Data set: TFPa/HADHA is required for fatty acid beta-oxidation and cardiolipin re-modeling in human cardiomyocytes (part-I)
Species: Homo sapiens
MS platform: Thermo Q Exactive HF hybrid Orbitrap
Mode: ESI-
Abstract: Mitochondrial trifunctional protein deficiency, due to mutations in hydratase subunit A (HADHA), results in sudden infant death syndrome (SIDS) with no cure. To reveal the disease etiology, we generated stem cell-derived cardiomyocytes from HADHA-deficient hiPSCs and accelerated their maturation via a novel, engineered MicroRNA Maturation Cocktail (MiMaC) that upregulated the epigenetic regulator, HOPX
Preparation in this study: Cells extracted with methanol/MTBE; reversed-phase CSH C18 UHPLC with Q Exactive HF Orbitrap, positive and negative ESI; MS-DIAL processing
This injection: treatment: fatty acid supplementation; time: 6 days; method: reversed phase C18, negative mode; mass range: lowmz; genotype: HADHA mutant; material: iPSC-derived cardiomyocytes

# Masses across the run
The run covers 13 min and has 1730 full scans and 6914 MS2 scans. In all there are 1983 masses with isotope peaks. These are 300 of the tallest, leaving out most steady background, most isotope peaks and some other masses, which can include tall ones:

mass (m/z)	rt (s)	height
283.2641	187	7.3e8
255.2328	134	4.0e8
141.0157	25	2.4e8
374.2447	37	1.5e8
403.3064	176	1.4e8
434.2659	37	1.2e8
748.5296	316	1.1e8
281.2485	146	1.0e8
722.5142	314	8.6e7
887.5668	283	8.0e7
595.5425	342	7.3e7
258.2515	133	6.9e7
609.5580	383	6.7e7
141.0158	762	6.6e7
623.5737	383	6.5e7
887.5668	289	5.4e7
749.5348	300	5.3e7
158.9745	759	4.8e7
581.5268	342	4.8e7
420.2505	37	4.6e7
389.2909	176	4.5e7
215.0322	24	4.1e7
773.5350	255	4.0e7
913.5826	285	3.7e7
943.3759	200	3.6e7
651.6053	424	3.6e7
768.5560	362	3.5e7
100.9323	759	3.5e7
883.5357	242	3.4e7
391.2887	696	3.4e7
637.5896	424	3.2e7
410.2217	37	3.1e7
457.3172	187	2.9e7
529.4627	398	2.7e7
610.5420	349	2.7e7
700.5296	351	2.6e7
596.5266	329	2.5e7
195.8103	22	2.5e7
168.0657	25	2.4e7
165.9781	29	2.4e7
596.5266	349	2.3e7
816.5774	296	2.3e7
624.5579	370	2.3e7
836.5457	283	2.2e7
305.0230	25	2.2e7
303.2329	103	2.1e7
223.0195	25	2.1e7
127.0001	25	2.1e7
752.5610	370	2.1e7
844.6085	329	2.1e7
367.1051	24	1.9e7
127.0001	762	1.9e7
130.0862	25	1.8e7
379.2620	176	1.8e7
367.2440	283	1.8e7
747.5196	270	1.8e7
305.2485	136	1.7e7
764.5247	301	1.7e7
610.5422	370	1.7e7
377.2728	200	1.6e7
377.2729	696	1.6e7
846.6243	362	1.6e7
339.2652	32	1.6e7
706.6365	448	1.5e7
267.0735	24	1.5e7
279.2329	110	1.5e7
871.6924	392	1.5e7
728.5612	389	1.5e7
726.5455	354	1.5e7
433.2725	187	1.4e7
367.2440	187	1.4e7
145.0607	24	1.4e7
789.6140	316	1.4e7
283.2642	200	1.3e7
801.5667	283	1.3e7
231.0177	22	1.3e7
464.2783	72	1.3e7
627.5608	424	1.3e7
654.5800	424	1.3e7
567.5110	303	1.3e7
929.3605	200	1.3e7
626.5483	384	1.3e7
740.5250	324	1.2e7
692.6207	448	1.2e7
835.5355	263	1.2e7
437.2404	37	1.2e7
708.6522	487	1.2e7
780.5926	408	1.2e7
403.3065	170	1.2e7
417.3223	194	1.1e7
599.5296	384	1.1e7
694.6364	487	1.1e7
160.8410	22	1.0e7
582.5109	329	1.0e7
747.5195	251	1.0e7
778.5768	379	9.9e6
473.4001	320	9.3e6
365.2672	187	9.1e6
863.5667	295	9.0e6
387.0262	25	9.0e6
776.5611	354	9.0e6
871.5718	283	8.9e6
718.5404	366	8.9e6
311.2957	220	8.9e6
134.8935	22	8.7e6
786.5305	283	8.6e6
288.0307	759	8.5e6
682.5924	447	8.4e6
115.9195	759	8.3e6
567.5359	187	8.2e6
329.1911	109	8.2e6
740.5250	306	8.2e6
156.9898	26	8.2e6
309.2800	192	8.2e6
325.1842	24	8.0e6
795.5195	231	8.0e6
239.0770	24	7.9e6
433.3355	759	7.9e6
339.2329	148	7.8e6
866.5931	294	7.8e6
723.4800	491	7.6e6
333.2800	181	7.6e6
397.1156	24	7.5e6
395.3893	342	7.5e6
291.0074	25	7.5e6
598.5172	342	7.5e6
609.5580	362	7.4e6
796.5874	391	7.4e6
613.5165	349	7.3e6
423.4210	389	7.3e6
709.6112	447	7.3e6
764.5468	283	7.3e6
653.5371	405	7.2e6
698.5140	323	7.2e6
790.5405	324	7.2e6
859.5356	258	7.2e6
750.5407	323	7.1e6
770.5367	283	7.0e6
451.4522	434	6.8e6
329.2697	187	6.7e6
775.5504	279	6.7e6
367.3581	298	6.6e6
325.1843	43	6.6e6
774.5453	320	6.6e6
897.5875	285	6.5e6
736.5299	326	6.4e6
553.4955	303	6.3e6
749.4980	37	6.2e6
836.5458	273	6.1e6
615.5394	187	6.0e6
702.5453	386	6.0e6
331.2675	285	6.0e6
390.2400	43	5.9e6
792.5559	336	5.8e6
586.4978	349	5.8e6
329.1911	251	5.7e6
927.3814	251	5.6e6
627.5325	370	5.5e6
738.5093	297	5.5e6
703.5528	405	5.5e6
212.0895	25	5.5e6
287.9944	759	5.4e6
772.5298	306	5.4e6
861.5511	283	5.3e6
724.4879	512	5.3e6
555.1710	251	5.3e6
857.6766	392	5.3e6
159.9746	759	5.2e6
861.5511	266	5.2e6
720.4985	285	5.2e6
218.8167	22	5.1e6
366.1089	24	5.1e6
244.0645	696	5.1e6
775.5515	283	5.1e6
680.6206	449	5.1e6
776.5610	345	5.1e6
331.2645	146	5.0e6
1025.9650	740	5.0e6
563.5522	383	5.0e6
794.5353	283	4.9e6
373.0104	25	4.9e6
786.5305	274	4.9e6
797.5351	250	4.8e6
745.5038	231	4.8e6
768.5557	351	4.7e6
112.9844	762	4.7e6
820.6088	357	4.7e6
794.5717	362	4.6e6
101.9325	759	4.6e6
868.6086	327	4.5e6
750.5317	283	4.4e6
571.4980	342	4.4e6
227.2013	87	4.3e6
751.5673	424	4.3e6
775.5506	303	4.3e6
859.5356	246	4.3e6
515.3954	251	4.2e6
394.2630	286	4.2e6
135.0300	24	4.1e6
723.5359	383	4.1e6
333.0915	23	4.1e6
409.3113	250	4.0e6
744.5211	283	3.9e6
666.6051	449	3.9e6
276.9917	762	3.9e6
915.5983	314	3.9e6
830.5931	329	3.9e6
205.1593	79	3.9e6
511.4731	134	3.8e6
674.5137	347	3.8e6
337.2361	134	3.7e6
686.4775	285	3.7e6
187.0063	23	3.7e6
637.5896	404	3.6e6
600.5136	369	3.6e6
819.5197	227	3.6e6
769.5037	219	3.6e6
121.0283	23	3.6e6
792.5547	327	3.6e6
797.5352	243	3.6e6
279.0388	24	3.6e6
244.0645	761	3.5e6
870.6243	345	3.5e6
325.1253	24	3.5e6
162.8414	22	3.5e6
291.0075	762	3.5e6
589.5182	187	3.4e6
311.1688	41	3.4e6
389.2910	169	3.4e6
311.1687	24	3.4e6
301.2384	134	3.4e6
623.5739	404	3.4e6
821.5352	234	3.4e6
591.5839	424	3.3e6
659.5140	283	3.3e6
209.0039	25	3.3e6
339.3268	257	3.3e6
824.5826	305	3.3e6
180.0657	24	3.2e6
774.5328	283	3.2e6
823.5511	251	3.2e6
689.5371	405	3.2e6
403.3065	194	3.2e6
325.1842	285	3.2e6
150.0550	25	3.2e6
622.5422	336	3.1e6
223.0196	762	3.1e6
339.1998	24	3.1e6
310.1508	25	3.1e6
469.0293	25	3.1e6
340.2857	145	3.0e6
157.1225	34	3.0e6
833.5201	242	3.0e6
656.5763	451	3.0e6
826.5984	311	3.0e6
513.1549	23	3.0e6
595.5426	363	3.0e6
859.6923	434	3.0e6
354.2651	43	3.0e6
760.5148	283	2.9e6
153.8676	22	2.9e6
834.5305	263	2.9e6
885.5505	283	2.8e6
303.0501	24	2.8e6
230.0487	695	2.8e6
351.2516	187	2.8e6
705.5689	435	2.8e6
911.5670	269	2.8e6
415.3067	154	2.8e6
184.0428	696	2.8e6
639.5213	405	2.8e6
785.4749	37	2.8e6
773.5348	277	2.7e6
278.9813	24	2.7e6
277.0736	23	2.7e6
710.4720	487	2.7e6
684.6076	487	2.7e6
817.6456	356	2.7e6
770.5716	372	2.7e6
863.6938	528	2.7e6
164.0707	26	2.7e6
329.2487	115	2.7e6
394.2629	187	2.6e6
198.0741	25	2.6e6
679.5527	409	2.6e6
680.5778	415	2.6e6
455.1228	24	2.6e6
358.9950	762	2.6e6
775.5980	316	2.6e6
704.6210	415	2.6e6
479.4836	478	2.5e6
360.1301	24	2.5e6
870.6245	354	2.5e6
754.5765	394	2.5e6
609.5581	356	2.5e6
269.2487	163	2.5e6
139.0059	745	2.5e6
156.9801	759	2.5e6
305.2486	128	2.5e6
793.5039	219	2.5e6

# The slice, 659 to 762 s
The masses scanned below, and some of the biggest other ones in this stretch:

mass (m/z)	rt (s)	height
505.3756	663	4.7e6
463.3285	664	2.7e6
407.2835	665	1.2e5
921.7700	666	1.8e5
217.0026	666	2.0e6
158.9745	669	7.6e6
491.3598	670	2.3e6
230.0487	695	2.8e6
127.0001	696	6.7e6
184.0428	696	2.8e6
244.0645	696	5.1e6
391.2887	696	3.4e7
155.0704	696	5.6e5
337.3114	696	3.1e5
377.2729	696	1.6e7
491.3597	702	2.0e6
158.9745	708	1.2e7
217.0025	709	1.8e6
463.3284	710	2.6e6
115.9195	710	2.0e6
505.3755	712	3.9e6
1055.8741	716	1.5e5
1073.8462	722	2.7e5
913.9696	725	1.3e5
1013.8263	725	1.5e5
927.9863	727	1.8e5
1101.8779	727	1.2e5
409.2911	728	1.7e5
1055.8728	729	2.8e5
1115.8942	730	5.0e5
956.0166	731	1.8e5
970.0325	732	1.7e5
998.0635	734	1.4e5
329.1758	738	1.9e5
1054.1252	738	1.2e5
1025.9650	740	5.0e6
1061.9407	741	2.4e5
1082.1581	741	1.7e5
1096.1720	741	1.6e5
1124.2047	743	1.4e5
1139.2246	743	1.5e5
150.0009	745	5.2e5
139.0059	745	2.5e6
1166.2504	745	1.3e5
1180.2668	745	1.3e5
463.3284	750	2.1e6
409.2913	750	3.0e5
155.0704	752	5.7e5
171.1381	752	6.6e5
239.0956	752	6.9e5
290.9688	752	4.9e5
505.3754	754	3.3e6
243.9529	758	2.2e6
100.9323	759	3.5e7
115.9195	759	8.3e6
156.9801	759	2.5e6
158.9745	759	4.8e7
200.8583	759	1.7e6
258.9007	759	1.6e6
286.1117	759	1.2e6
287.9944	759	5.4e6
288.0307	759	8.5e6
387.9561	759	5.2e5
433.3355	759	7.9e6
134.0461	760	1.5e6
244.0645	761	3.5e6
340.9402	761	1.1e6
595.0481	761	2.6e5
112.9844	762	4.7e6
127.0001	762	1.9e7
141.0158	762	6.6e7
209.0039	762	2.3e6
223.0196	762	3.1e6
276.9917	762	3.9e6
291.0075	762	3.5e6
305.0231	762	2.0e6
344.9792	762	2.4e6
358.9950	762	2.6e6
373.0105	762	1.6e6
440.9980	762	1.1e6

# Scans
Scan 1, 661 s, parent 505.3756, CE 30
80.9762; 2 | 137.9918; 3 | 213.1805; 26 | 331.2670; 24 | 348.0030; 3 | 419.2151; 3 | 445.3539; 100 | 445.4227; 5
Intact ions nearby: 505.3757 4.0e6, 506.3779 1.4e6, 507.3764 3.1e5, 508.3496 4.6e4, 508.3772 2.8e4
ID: Ion formula C27H53O8-; adduct and structure open. This scan alone may not settle the call.
Peak formulas, by exact mass:
445.3539 C25H49O6- loss of C2H4O2

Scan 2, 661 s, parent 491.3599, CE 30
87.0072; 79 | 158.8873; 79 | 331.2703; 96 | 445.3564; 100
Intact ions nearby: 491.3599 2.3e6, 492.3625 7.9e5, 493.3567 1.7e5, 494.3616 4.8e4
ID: Best ion formula, uncertain: C26H51O8-. This scan alone may not settle the call.

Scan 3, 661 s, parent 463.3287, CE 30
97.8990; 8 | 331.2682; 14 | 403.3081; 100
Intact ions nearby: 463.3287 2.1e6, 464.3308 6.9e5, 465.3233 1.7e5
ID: Best ion formula, uncertain: C24H47O8-.

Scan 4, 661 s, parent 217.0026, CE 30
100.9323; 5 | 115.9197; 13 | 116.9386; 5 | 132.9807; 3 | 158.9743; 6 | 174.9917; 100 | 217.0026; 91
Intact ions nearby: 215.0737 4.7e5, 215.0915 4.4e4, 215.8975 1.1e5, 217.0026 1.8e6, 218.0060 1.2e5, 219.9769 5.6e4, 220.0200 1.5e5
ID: Reads as inorganic or metal-containing ion. This scan alone may not settle the call.

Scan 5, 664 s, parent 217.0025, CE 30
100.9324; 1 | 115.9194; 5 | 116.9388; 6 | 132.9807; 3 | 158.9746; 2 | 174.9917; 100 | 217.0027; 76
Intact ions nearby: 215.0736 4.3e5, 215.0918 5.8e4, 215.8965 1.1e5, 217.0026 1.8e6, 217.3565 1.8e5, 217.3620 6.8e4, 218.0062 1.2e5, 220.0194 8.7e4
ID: Reads as inorganic or metal-containing ion. This scan alone may not settle the call.

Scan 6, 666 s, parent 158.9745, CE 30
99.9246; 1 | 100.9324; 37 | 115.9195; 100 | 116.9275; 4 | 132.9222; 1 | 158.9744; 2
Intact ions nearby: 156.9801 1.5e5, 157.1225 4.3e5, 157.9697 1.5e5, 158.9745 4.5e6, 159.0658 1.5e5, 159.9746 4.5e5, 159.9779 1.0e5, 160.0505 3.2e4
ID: Reads as inorganic or metal-containing ion.

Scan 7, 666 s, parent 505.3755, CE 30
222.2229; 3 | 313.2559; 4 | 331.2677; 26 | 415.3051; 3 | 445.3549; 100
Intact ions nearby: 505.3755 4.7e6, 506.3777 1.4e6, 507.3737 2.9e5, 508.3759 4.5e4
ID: Ion formula C27H53O8-; adduct and structure open. This scan alone may not settle the call.

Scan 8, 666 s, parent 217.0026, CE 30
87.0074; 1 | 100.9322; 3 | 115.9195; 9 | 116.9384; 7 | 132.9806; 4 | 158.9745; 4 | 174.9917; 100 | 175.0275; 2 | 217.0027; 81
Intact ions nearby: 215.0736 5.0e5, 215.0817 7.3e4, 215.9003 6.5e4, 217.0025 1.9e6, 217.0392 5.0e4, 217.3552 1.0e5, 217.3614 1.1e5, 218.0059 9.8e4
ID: Reads as inorganic or metal-containing ion. This scan alone may not settle the call.

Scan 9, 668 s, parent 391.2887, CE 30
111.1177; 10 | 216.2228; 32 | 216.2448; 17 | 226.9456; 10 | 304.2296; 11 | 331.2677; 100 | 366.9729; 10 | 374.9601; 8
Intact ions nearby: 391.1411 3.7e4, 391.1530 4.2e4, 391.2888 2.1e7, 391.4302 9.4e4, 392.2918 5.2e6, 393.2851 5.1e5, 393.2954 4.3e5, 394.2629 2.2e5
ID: Mass differences fit C2H4O2 to 331.2677.

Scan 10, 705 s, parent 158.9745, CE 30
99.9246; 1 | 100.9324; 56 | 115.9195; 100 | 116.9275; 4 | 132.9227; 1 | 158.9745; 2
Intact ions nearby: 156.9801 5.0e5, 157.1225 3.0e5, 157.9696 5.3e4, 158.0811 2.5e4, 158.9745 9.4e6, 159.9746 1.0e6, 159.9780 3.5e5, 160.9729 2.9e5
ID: Reads as inorganic or metal-containing ion.

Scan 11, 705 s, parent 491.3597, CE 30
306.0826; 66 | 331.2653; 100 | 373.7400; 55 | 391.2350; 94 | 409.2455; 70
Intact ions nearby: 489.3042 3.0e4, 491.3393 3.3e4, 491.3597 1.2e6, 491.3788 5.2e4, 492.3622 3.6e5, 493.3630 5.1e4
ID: Best ion formula, uncertain: C26H51O8-. This scan alone may not settle the call. Some main peaks are unassigned, so the spectrum may be mixed.

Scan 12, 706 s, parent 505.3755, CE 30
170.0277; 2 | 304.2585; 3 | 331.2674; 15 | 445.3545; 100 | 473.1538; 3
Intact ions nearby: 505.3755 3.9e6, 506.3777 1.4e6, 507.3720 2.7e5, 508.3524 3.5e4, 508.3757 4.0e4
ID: Best ion formula, uncertain: C27H53O8-.
Peak formulas, by exact mass:
445.3545 C25H49O6- loss of C2H4O2

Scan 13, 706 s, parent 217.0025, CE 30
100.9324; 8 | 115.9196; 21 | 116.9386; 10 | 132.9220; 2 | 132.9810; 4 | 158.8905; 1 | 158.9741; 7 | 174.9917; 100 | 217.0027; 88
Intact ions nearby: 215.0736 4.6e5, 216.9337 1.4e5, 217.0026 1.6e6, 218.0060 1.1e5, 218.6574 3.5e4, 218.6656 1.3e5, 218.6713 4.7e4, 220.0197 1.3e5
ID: Reads as inorganic or metal-containing ion.

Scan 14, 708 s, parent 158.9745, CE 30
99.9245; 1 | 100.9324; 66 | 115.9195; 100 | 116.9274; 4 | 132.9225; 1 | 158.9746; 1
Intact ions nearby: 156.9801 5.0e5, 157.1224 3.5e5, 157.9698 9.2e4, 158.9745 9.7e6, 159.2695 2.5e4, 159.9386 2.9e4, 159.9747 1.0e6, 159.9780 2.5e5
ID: Reads as inorganic or metal-containing ion.

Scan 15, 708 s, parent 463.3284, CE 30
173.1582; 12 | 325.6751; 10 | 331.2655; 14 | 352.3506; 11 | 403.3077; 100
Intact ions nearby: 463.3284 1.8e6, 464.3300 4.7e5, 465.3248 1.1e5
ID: Ion formula C24H47O8-; adduct and structure open.

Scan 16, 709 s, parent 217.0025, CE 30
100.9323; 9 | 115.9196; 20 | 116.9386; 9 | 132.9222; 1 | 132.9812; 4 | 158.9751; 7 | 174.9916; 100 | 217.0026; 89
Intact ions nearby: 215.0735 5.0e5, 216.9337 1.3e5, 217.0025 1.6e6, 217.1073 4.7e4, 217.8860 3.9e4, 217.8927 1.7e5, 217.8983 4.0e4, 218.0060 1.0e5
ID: Reads as inorganic or metal-containing ion.

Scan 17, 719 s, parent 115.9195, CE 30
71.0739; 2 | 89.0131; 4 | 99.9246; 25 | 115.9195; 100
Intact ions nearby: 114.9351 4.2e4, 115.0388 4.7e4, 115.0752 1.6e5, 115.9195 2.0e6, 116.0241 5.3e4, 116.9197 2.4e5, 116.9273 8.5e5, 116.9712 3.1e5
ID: Reads as inorganic or metal-containing ion. This scan alone may not settle the call.

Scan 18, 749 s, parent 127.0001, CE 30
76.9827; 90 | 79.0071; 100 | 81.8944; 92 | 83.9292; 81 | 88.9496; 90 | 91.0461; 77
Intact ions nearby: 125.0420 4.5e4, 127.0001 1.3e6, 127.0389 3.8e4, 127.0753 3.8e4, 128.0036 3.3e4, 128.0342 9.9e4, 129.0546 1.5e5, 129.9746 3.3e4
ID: Reads as inorganic or metal-containing ion.

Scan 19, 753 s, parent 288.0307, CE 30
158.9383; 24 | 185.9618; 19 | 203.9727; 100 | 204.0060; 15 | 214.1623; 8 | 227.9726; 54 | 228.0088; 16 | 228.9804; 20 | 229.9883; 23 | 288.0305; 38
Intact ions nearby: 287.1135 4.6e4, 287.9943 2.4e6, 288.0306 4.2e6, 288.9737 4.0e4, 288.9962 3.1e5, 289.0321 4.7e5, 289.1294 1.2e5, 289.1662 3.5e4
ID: Reads as inorganic or metal-containing ion.

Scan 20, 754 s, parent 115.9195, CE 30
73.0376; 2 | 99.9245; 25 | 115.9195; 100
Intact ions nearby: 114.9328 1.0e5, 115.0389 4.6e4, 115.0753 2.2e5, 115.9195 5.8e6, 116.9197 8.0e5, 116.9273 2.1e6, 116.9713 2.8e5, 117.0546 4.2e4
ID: Reads as inorganic or metal-containing ion. This scan alone may not settle the call.

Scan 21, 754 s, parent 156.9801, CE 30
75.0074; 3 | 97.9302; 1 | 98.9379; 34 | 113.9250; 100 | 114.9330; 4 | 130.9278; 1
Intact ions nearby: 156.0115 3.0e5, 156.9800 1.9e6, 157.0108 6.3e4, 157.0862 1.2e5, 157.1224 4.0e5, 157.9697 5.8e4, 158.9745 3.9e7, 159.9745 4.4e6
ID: Reads as inorganic or metal-containing ion.

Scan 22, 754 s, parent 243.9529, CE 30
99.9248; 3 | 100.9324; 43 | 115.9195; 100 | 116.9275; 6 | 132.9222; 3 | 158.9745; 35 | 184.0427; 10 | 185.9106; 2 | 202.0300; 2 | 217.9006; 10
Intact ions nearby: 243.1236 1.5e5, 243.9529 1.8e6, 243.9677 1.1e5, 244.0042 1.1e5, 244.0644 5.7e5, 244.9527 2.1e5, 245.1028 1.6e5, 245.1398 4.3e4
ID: Reads as inorganic or metal-containing ion.

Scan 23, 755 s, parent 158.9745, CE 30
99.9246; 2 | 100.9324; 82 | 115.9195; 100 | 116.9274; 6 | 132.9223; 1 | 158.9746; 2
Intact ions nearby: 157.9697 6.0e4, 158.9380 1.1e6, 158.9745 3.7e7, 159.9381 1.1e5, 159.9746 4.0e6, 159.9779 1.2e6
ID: Reads as inorganic or metal-containing ion.

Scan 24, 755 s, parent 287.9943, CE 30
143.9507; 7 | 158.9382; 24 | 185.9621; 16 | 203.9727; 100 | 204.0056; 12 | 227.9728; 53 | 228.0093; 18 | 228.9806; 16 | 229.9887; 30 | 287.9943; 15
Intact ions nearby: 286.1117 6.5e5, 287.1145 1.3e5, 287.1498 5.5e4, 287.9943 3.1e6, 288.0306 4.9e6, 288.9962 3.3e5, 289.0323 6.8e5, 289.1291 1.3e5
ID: Reads as inorganic or metal-containing ion. The spectrum may be mixed.

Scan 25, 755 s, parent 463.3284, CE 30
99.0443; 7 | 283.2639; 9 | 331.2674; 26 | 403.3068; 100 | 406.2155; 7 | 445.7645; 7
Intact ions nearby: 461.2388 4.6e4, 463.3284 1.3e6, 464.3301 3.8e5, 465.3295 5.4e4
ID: Ion formula C24H47O8-; adduct and structure open. This scan alone may not settle the call.
Peak formulas, by exact mass:
403.3068 C22H43O6- loss of C2H4O2
283.2639 C18H35O2- loss of C6H12O6
99.0443 C5H7O2-
Ranked candidates for C22H44O6 [M+CH3COO]-:
2-hexadecoxy-6-(hydroxymethyl)oxane-3,4,5-triol, CCCCCCCCCCCCCCCCOC1OC(CO)C(O)C(O)C1O, p=16%
none of these, p=84%

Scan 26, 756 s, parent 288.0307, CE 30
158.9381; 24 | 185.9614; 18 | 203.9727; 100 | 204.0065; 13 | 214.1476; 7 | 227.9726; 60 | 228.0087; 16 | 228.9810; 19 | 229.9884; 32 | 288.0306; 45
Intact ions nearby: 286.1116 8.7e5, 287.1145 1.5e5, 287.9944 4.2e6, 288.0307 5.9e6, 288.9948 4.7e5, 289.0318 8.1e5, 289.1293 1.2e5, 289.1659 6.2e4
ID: Reads as inorganic or metal-containing ion.

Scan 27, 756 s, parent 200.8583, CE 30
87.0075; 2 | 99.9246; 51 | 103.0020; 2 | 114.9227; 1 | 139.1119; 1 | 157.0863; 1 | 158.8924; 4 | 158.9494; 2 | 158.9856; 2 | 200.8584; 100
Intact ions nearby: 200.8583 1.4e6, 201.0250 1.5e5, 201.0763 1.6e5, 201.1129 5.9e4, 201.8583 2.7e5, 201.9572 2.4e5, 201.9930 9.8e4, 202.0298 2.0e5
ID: Reads as inorganic or metal-containing ion.

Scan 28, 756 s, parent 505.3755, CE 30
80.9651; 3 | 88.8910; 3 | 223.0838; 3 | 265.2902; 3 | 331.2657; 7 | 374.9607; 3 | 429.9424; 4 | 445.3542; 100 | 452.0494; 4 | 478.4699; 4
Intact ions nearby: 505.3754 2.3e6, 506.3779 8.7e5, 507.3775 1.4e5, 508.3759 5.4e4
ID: Best ion formula, uncertain: C27H53O8-. This scan alone may not settle the call.
Peak formulas, by exact mass:
445.3542 C25H49O6- loss of C2H4O2

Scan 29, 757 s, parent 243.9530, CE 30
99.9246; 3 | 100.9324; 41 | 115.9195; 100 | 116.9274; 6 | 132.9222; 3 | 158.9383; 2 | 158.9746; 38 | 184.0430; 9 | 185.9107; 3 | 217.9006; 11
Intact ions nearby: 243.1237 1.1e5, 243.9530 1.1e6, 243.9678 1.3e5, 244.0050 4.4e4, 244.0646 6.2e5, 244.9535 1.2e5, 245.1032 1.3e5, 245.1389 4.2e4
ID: Reads as inorganic or metal-containing ion.

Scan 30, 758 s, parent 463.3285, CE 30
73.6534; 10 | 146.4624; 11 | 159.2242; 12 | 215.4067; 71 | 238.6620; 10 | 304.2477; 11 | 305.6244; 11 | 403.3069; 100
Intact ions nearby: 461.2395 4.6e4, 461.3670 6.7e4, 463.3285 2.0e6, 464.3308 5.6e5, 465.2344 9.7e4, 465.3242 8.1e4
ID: Best ion formula, uncertain: C24H47O8-. Some main peaks are unassigned, so the spectrum may be mixed.

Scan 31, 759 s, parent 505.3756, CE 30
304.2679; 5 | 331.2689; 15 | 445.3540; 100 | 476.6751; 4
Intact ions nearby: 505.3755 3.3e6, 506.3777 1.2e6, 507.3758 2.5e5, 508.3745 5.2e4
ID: Best ion formula, uncertain: C27H53O8-.
Peak formulas, by exact mass:
445.3540 C25H49O6- loss of C2H4O2

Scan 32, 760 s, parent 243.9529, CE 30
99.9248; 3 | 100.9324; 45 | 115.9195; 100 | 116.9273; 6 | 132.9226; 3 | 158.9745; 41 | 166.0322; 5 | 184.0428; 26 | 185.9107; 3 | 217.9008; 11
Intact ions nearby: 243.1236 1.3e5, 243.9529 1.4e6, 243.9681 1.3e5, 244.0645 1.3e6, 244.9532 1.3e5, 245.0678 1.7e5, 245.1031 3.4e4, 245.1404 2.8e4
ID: Reads as inorganic or metal-containing ion. The spectrum may be mixed.

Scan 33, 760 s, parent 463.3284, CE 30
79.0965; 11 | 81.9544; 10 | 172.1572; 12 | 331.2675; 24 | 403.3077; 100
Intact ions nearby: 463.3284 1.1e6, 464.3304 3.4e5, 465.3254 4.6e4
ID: Ion formula C24H47O8-; adduct and structure open.

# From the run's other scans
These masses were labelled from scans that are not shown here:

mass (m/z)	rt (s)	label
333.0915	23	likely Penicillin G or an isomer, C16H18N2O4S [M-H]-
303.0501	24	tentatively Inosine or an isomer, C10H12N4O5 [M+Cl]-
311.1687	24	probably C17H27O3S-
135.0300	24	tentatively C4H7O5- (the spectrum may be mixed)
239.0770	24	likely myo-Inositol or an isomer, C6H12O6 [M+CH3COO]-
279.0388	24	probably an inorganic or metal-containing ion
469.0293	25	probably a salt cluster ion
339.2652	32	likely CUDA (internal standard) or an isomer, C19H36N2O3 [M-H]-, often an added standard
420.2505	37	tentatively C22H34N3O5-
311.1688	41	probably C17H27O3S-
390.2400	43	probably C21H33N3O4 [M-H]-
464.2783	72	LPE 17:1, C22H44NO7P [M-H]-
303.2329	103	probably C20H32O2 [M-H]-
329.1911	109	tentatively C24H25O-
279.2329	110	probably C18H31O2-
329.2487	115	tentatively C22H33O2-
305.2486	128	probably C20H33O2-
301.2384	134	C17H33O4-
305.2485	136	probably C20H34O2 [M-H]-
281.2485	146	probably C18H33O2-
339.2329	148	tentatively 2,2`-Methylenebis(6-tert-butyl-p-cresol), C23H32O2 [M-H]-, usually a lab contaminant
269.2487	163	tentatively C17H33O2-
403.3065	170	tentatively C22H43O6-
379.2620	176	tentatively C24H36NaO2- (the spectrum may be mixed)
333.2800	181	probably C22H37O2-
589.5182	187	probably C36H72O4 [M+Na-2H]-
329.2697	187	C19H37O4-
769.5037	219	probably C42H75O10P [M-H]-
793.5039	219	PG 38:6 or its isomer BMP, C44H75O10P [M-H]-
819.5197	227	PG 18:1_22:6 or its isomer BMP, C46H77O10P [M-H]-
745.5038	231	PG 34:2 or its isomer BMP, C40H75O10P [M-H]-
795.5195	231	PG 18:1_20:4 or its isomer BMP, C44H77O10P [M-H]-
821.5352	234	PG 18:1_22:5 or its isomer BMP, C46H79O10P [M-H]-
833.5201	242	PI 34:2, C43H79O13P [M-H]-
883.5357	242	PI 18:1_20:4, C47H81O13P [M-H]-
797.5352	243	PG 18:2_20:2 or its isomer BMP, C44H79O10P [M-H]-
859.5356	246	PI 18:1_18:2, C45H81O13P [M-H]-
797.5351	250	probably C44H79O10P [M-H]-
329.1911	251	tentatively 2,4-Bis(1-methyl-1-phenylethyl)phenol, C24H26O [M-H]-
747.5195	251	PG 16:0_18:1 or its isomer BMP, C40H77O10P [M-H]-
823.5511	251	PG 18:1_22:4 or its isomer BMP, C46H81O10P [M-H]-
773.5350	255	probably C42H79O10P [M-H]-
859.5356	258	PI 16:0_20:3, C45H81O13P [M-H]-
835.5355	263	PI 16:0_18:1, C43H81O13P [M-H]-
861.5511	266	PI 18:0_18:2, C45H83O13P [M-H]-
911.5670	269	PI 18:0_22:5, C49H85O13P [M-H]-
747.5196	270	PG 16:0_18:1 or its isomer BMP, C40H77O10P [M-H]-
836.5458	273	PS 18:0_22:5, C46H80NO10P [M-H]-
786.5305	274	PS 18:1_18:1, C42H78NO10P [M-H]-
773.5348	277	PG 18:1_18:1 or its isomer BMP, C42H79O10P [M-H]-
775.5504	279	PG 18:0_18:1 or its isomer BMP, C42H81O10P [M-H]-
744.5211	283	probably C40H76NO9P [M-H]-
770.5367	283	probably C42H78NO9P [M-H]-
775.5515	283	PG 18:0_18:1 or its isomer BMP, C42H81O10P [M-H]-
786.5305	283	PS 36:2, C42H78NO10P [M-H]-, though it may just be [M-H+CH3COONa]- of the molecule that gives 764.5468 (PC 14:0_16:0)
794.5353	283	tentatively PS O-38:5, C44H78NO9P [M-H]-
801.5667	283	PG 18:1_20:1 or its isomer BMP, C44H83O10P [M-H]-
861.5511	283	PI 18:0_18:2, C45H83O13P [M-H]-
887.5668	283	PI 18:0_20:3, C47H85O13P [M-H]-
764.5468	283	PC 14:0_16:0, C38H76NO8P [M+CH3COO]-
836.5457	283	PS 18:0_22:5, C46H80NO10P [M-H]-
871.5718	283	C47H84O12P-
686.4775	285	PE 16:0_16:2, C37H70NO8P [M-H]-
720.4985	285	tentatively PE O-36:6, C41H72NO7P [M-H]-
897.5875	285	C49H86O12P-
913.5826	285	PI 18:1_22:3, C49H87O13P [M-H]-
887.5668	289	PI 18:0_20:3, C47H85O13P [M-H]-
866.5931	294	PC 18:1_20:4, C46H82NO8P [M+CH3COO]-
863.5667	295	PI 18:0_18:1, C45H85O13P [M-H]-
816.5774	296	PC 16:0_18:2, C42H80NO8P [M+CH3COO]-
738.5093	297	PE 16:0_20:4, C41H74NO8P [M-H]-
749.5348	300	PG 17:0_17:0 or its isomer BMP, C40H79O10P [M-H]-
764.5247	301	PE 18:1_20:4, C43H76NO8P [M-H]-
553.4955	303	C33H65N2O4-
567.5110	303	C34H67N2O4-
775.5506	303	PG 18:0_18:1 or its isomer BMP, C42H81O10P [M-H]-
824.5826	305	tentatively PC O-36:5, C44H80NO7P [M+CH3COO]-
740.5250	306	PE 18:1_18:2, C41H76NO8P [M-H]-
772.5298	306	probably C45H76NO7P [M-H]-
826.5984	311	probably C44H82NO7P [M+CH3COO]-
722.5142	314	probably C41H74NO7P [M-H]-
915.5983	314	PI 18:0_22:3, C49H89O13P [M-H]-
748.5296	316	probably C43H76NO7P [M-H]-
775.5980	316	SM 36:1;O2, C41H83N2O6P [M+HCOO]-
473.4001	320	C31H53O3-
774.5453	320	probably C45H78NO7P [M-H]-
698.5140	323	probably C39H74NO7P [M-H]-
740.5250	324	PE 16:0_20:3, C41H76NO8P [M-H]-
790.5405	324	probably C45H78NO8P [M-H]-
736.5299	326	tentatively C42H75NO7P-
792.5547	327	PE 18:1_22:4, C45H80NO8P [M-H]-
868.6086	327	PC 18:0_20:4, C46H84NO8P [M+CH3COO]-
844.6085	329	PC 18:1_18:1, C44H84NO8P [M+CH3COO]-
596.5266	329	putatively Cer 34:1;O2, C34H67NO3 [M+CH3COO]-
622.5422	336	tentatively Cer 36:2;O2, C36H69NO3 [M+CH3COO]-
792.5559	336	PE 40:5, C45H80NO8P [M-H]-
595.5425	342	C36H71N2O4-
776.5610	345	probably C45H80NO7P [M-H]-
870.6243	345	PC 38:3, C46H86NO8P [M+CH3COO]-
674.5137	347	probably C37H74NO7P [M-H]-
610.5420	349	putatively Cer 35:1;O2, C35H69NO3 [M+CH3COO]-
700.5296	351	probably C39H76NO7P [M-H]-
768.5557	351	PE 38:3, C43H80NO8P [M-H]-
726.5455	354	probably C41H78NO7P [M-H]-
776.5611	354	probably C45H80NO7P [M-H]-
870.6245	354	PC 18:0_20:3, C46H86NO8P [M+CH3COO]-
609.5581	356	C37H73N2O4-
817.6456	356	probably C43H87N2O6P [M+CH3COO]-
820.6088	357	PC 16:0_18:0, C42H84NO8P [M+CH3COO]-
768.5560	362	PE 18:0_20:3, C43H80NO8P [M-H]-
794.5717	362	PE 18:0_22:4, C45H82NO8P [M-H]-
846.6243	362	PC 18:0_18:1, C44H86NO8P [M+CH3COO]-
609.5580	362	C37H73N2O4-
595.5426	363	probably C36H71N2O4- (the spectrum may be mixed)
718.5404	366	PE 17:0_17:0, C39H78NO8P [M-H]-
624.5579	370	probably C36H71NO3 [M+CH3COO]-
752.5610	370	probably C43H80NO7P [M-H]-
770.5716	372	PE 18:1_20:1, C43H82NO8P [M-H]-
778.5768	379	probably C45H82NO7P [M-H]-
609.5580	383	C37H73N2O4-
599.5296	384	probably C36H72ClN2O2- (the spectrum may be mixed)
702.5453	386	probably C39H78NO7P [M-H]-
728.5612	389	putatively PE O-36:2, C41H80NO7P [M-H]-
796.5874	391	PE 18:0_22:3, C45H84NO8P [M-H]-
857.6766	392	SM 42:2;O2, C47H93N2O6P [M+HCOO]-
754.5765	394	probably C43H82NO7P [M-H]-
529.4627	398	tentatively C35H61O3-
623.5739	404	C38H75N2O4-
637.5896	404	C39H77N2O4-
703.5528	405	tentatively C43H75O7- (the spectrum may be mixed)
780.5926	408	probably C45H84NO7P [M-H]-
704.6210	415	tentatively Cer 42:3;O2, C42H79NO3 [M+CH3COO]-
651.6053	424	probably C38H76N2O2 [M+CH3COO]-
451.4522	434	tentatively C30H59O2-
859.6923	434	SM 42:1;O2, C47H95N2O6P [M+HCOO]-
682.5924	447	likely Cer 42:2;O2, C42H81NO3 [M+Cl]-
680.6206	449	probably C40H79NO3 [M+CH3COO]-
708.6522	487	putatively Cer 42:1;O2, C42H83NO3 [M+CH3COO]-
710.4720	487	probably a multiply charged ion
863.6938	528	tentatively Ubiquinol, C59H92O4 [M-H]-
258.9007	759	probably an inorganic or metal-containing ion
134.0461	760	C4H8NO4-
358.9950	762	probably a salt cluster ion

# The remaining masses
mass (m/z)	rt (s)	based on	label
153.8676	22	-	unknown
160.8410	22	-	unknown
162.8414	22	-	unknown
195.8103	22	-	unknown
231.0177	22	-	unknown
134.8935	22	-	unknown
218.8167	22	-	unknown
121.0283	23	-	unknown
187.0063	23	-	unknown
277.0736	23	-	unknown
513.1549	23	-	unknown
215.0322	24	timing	probably [M+Cl]- of the molecule that gives 239.0770 (likely myo-Inositol or an isomer)
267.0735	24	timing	probably [M-H]- of the molecule that gives 303.0501 (tentatively Inosine or an isomer)
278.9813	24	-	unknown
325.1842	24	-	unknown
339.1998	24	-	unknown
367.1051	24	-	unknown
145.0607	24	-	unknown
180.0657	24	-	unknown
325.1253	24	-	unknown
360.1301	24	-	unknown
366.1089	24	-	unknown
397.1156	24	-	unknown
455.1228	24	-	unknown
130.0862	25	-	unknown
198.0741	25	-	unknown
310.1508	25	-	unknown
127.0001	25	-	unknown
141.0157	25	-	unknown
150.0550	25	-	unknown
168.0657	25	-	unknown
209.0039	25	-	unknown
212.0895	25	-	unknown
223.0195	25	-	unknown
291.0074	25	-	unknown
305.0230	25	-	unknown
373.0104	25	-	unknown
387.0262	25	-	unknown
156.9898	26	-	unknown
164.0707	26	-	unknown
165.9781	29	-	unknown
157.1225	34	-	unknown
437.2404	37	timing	probably [M+NO3]- of the molecule that gives 420.2505 (tentatively C21H33N3O3)
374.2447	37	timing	probably [M-H]- of the molecule that gives 420.2505 (tentatively C21H33N3O3)
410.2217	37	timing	probably [M+Cl]- of the molecule that gives 420.2505 (tentatively C21H33N3O3)
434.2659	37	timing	probably [M+CH3COO]- of the molecule that gives 420.2505 (tentatively C21H33N3O3)
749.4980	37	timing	probably [2M-H]- of the molecule that gives 420.2505 (tentatively C21H33N3O3)
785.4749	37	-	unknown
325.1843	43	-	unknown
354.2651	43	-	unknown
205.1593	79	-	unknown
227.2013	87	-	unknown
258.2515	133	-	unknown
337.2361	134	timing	probably [M-H+CH3COONa]- of the molecule that gives 301.2384 (C16H32O2)
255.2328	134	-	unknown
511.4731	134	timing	probably [2M-H]- of the molecule that gives 301.2384 (C16H32O2)
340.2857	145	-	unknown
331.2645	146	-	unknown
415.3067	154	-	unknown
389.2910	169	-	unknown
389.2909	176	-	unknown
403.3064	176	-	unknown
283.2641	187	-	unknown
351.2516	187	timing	probably [M-H+HCOONa]- of the molecule that gives 329.2697 (C18H36O2)
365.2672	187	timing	probably [M-H+CH3COONa]- of the molecule that gives 329.2697 (C18H36O2)
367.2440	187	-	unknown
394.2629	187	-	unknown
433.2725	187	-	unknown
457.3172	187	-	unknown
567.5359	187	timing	probably [M-H]- of the molecule that gives 589.5182 (C36H72O4)
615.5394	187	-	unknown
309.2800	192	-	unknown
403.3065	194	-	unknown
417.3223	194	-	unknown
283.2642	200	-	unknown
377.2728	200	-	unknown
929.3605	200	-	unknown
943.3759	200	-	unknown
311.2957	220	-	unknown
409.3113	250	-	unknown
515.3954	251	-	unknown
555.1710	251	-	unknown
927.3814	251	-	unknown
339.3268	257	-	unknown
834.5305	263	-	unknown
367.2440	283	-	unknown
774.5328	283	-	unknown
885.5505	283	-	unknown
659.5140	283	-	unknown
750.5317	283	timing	probably [M+HCOO]- of the molecule that gives 764.5468 (PC 14:0_16:0)
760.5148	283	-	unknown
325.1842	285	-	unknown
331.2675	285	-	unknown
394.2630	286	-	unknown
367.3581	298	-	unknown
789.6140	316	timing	probably [M+CH3COO]- of the molecule that gives 775.5980 (SM 36:1;O2)
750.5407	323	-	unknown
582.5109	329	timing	probably [M+HCOO]- of the molecule that gives 596.5266 (putatively Cer 34:1;O2)
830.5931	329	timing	probably [M+HCOO]- of the molecule that gives 844.6085 (PC 18:1_18:1)
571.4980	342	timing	probably [M+Cl]- of the molecule that gives 595.5425 (C34H68N2O2)
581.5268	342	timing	probably [M+HCOO]- of the molecule that gives 595.5425 (C34H68N2O2)
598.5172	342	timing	probably [M+NO3]- of the molecule that gives 595.5425 (C34H68N2O2)
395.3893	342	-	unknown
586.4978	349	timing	probably [M+Cl]- of the molecule that gives 610.5420 (putatively Cer 35:1;O2)
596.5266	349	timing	probably [M+HCOO]- of the molecule that gives 610.5420 (putatively Cer 35:1;O2)
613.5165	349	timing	probably [M+NO3]- of the molecule that gives 610.5420 (putatively Cer 35:1;O2)
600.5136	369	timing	probably [M+Cl]- of the molecule that gives 624.5579 (C36H71NO3)
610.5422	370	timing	probably [M+HCOO]- of the molecule that gives 624.5579 (C36H71NO3)
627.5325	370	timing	probably [M+NO3]- of the molecule that gives 624.5579 (C36H71NO3)
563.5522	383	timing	probably [M-H]- of the molecule that gives 609.5580 (C36H72N2O2)
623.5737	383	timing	probably [M+CH3COO]- of the molecule that gives 609.5580 (C36H72N2O2)
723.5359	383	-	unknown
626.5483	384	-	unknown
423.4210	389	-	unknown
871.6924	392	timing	probably [M+CH3COO]- of the molecule that gives 857.6766 (SM 42:2;O2)
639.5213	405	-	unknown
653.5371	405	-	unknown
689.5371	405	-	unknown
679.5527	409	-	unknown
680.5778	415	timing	probably [M+Cl]- of the molecule that gives 704.6210 (tentatively Cer 42:3;O2)
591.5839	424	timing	probably [M-H]- of the molecule that gives 651.6053 (C38H76N2O2)
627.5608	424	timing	probably [M+Cl]- of the molecule that gives 651.6053 (C38H76N2O2)
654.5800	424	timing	probably [M+NO3]- of the molecule that gives 651.6053 (C38H76N2O2)
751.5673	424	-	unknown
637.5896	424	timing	probably [M+HCOO]- of the molecule that gives 651.6053 (C38H76N2O2)
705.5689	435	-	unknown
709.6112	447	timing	probably [M+NO3]- of the molecule that gives 682.5924 (likely Cer 42:2;O2)
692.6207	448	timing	probably [M+HCOO]- of the molecule that gives 682.5924 (likely Cer 42:2;O2)
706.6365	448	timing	probably [M+CH3COO]- of the molecule that gives 682.5924 (likely Cer 42:2;O2)
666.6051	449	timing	probably [M+HCOO]- of the molecule that gives 680.6206 (C40H79NO3)
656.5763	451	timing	probably [M+Cl]- of the molecule that gives 680.6206 (C40H79NO3)
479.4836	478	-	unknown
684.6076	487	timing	probably [M+Cl]- of the molecule that gives 708.6522 (putatively Cer 42:1;O2)
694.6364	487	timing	probably [M+HCOO]- of the molecule that gives 708.6522 (putatively Cer 42:1;O2)
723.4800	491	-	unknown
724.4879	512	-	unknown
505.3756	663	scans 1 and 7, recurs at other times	probably C27H53O8- (perhaps background, or a peak's tail)
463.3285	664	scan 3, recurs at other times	tentatively C24H47O8- (perhaps background, or a peak's tail)
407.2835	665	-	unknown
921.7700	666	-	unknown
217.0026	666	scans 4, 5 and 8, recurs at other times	probably an inorganic or metal-containing ion (perhaps background, or a peak's tail)
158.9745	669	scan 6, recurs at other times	probably an inorganic or metal-containing ion (perhaps background, or a peak's tail)
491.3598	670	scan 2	tentatively C26H51O8-
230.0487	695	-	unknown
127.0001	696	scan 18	probably an inorganic or metal-containing ion
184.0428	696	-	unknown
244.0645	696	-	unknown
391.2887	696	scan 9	unknown
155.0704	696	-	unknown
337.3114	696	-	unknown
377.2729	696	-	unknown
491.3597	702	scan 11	tentatively C26H51O8- (the spectrum may be mixed)
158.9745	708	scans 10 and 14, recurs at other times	probably an inorganic or metal-containing ion (perhaps background, or a peak's tail)
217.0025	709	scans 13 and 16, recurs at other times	probably an inorganic or metal-containing ion (perhaps background, or a peak's tail)
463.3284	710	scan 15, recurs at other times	probably C24H47O8- (perhaps background, or a peak's tail)
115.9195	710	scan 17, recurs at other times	probably an inorganic or metal-containing ion (perhaps background, or a peak's tail)
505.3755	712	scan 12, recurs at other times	tentatively C27H53O8- (perhaps background, or a peak's tail)
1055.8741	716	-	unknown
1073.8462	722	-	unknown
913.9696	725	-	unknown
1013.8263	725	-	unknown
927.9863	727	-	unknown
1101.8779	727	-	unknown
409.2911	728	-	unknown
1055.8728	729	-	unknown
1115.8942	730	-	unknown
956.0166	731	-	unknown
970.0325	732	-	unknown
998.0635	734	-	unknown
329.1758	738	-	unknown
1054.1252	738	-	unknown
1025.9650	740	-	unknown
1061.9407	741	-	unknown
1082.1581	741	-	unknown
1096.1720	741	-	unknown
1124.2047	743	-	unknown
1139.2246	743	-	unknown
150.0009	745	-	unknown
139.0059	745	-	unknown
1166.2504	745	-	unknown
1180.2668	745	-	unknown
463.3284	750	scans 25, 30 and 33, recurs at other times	probably C24H47O8- (perhaps background, or a peak's tail)
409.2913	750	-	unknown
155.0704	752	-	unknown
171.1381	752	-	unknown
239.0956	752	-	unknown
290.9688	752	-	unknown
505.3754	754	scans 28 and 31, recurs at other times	tentatively C27H53O8- (perhaps background, or a peak's tail)
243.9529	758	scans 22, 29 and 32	probably an inorganic or metal-containing ion
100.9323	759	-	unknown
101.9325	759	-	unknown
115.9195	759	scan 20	probably an inorganic or metal-containing ion
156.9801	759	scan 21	probably an inorganic or metal-containing ion
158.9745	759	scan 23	probably an inorganic or metal-containing ion
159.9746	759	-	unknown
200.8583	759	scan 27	probably an inorganic or metal-containing ion
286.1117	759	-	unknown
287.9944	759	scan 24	probably an inorganic or metal-containing ion
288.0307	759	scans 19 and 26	probably an inorganic or metal-containing ion
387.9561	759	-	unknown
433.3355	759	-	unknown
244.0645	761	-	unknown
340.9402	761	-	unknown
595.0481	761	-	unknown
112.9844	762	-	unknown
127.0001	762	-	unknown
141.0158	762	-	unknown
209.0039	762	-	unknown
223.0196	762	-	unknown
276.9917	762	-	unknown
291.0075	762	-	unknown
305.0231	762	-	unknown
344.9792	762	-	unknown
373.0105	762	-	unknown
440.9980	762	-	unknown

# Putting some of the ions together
- At 24 s, 2 masses probably come from one molecule, tentatively Inosine or an isomer (C10H12N4O5): 303.0501 [M+Cl]- and 267.0735 [M-H]-.
- At 24 s, 2 masses probably come from one molecule, likely myo-Inositol or an isomer (C6H12O6): 239.0770 [M+CH3COO]- and 215.0322 [M+Cl]-.
- At 37 s, 6 masses probably come from one molecule, C21H33N3O3: 420.2505 [M+HCOO]-, 374.2447 [M-H]-, 434.2659 [M+CH3COO]-, 410.2217 [M+Cl]-, 437.2404 [M+NO3]- and 749.4980 [2M-H]-.
- At 134 s, 3 masses probably come from one molecule, C16H32O2: 301.2384 [M+HCOO]-, 337.2361 [M-H+CH3COONa]- and 511.4731 [2M-H]-.
- At 187 s, 2 masses probably come from one molecule, C36H72O4: 589.5182 [M+Na-2H]- and 567.5359 [M-H]-.
- At 187 s, 3 masses probably come from one molecule, C18H36O2: 329.2697 [M+HCOO]-, 351.2516 [M-H+HCOONa]- and 365.2672 [M-H+CH3COONa]-.
- At 283 s, 2 masses probably come from one molecule, PC 14:0_16:0 (C38H76NO8P): 764.5468 [M+CH3COO]- and 750.5317 [M+HCOO]-.
- At 316 s, 2 masses probably come from one molecule, SM 36:1;O2 (C41H83N2O6P): 775.5980 [M+HCOO]- and 789.6140 [M+CH3COO]-.
- At 329 s, 2 masses probably come from one molecule, PC 18:1_18:1 (C44H84NO8P): 844.6085 [M+CH3COO]- and 830.5931 [M+HCOO]-.
- At 329 s, 2 masses probably come from one molecule, putatively Cer 34:1;O2 (C34H67NO3): 596.5266 [M+CH3COO]- and 582.5109 [M+HCOO]-.
- At 342 s, 4 masses probably come from one molecule, C34H68N2O2: 595.5425 [M+CH3COO]-, 581.5268 [M+HCOO]-, 571.4980 [M+Cl]- and 598.5172 [M+NO3]-.
- At 349 s, 4 masses probably come from one molecule, putatively Cer 35:1;O2 (C35H69NO3): 610.5420 [M+CH3COO]-, 596.5266 [M+HCOO]-, 586.4978 [M+Cl]- and 613.5165 [M+NO3]-.
- At 370 s, 4 masses probably come from one molecule, C36H71NO3: 624.5579 [M+CH3COO]-, 610.5422 [M+HCOO]-, 600.5136 [M+Cl]- and 627.5325 [M+NO3]-.
- At 383 s, 3 masses probably come from one molecule, C36H72N2O2: 609.5580 [M+HCOO]-, 563.5522 [M-H]- and 623.5737 [M+CH3COO]-.
- At 392 s, 2 masses probably come from one molecule, SM 42:2;O2 (C47H93N2O6P): 857.6766 [M+HCOO]- and 871.6924 [M+CH3COO]-.
- At 415 s, 2 masses probably come from one molecule, tentatively Cer 42:3;O2 (C42H79NO3): 704.6210 [M+CH3COO]- and 680.5778 [M+Cl]-.
- At 424 s, 5 masses probably come from one molecule, C38H76N2O2: 651.6053 [M+CH3COO]-, 591.5839 [M-H]-, 637.5896 [M+HCOO]-, 627.5608 [M+Cl]- and 654.5800 [M+NO3]-.
- At 447 s, 4 masses probably come from one molecule, likely Cer 42:2;O2 (C42H81NO3): 682.5924 [M+Cl]-, 692.6207 [M+HCOO]-, 706.6365 [M+CH3COO]- and 709.6112 [M+NO3]-.
- At 449 s, 3 masses probably come from one molecule, C40H79NO3: 680.6206 [M+CH3COO]-, 666.6051 [M+HCOO]- and 656.5763 [M+Cl]-.
- At 487 s, 3 masses probably come from one molecule, putatively Cer 42:1;O2 (C42H83NO3): 708.6522 [M+CH3COO]-, 694.6364 [M+HCOO]- and 684.6076 [M+Cl]-.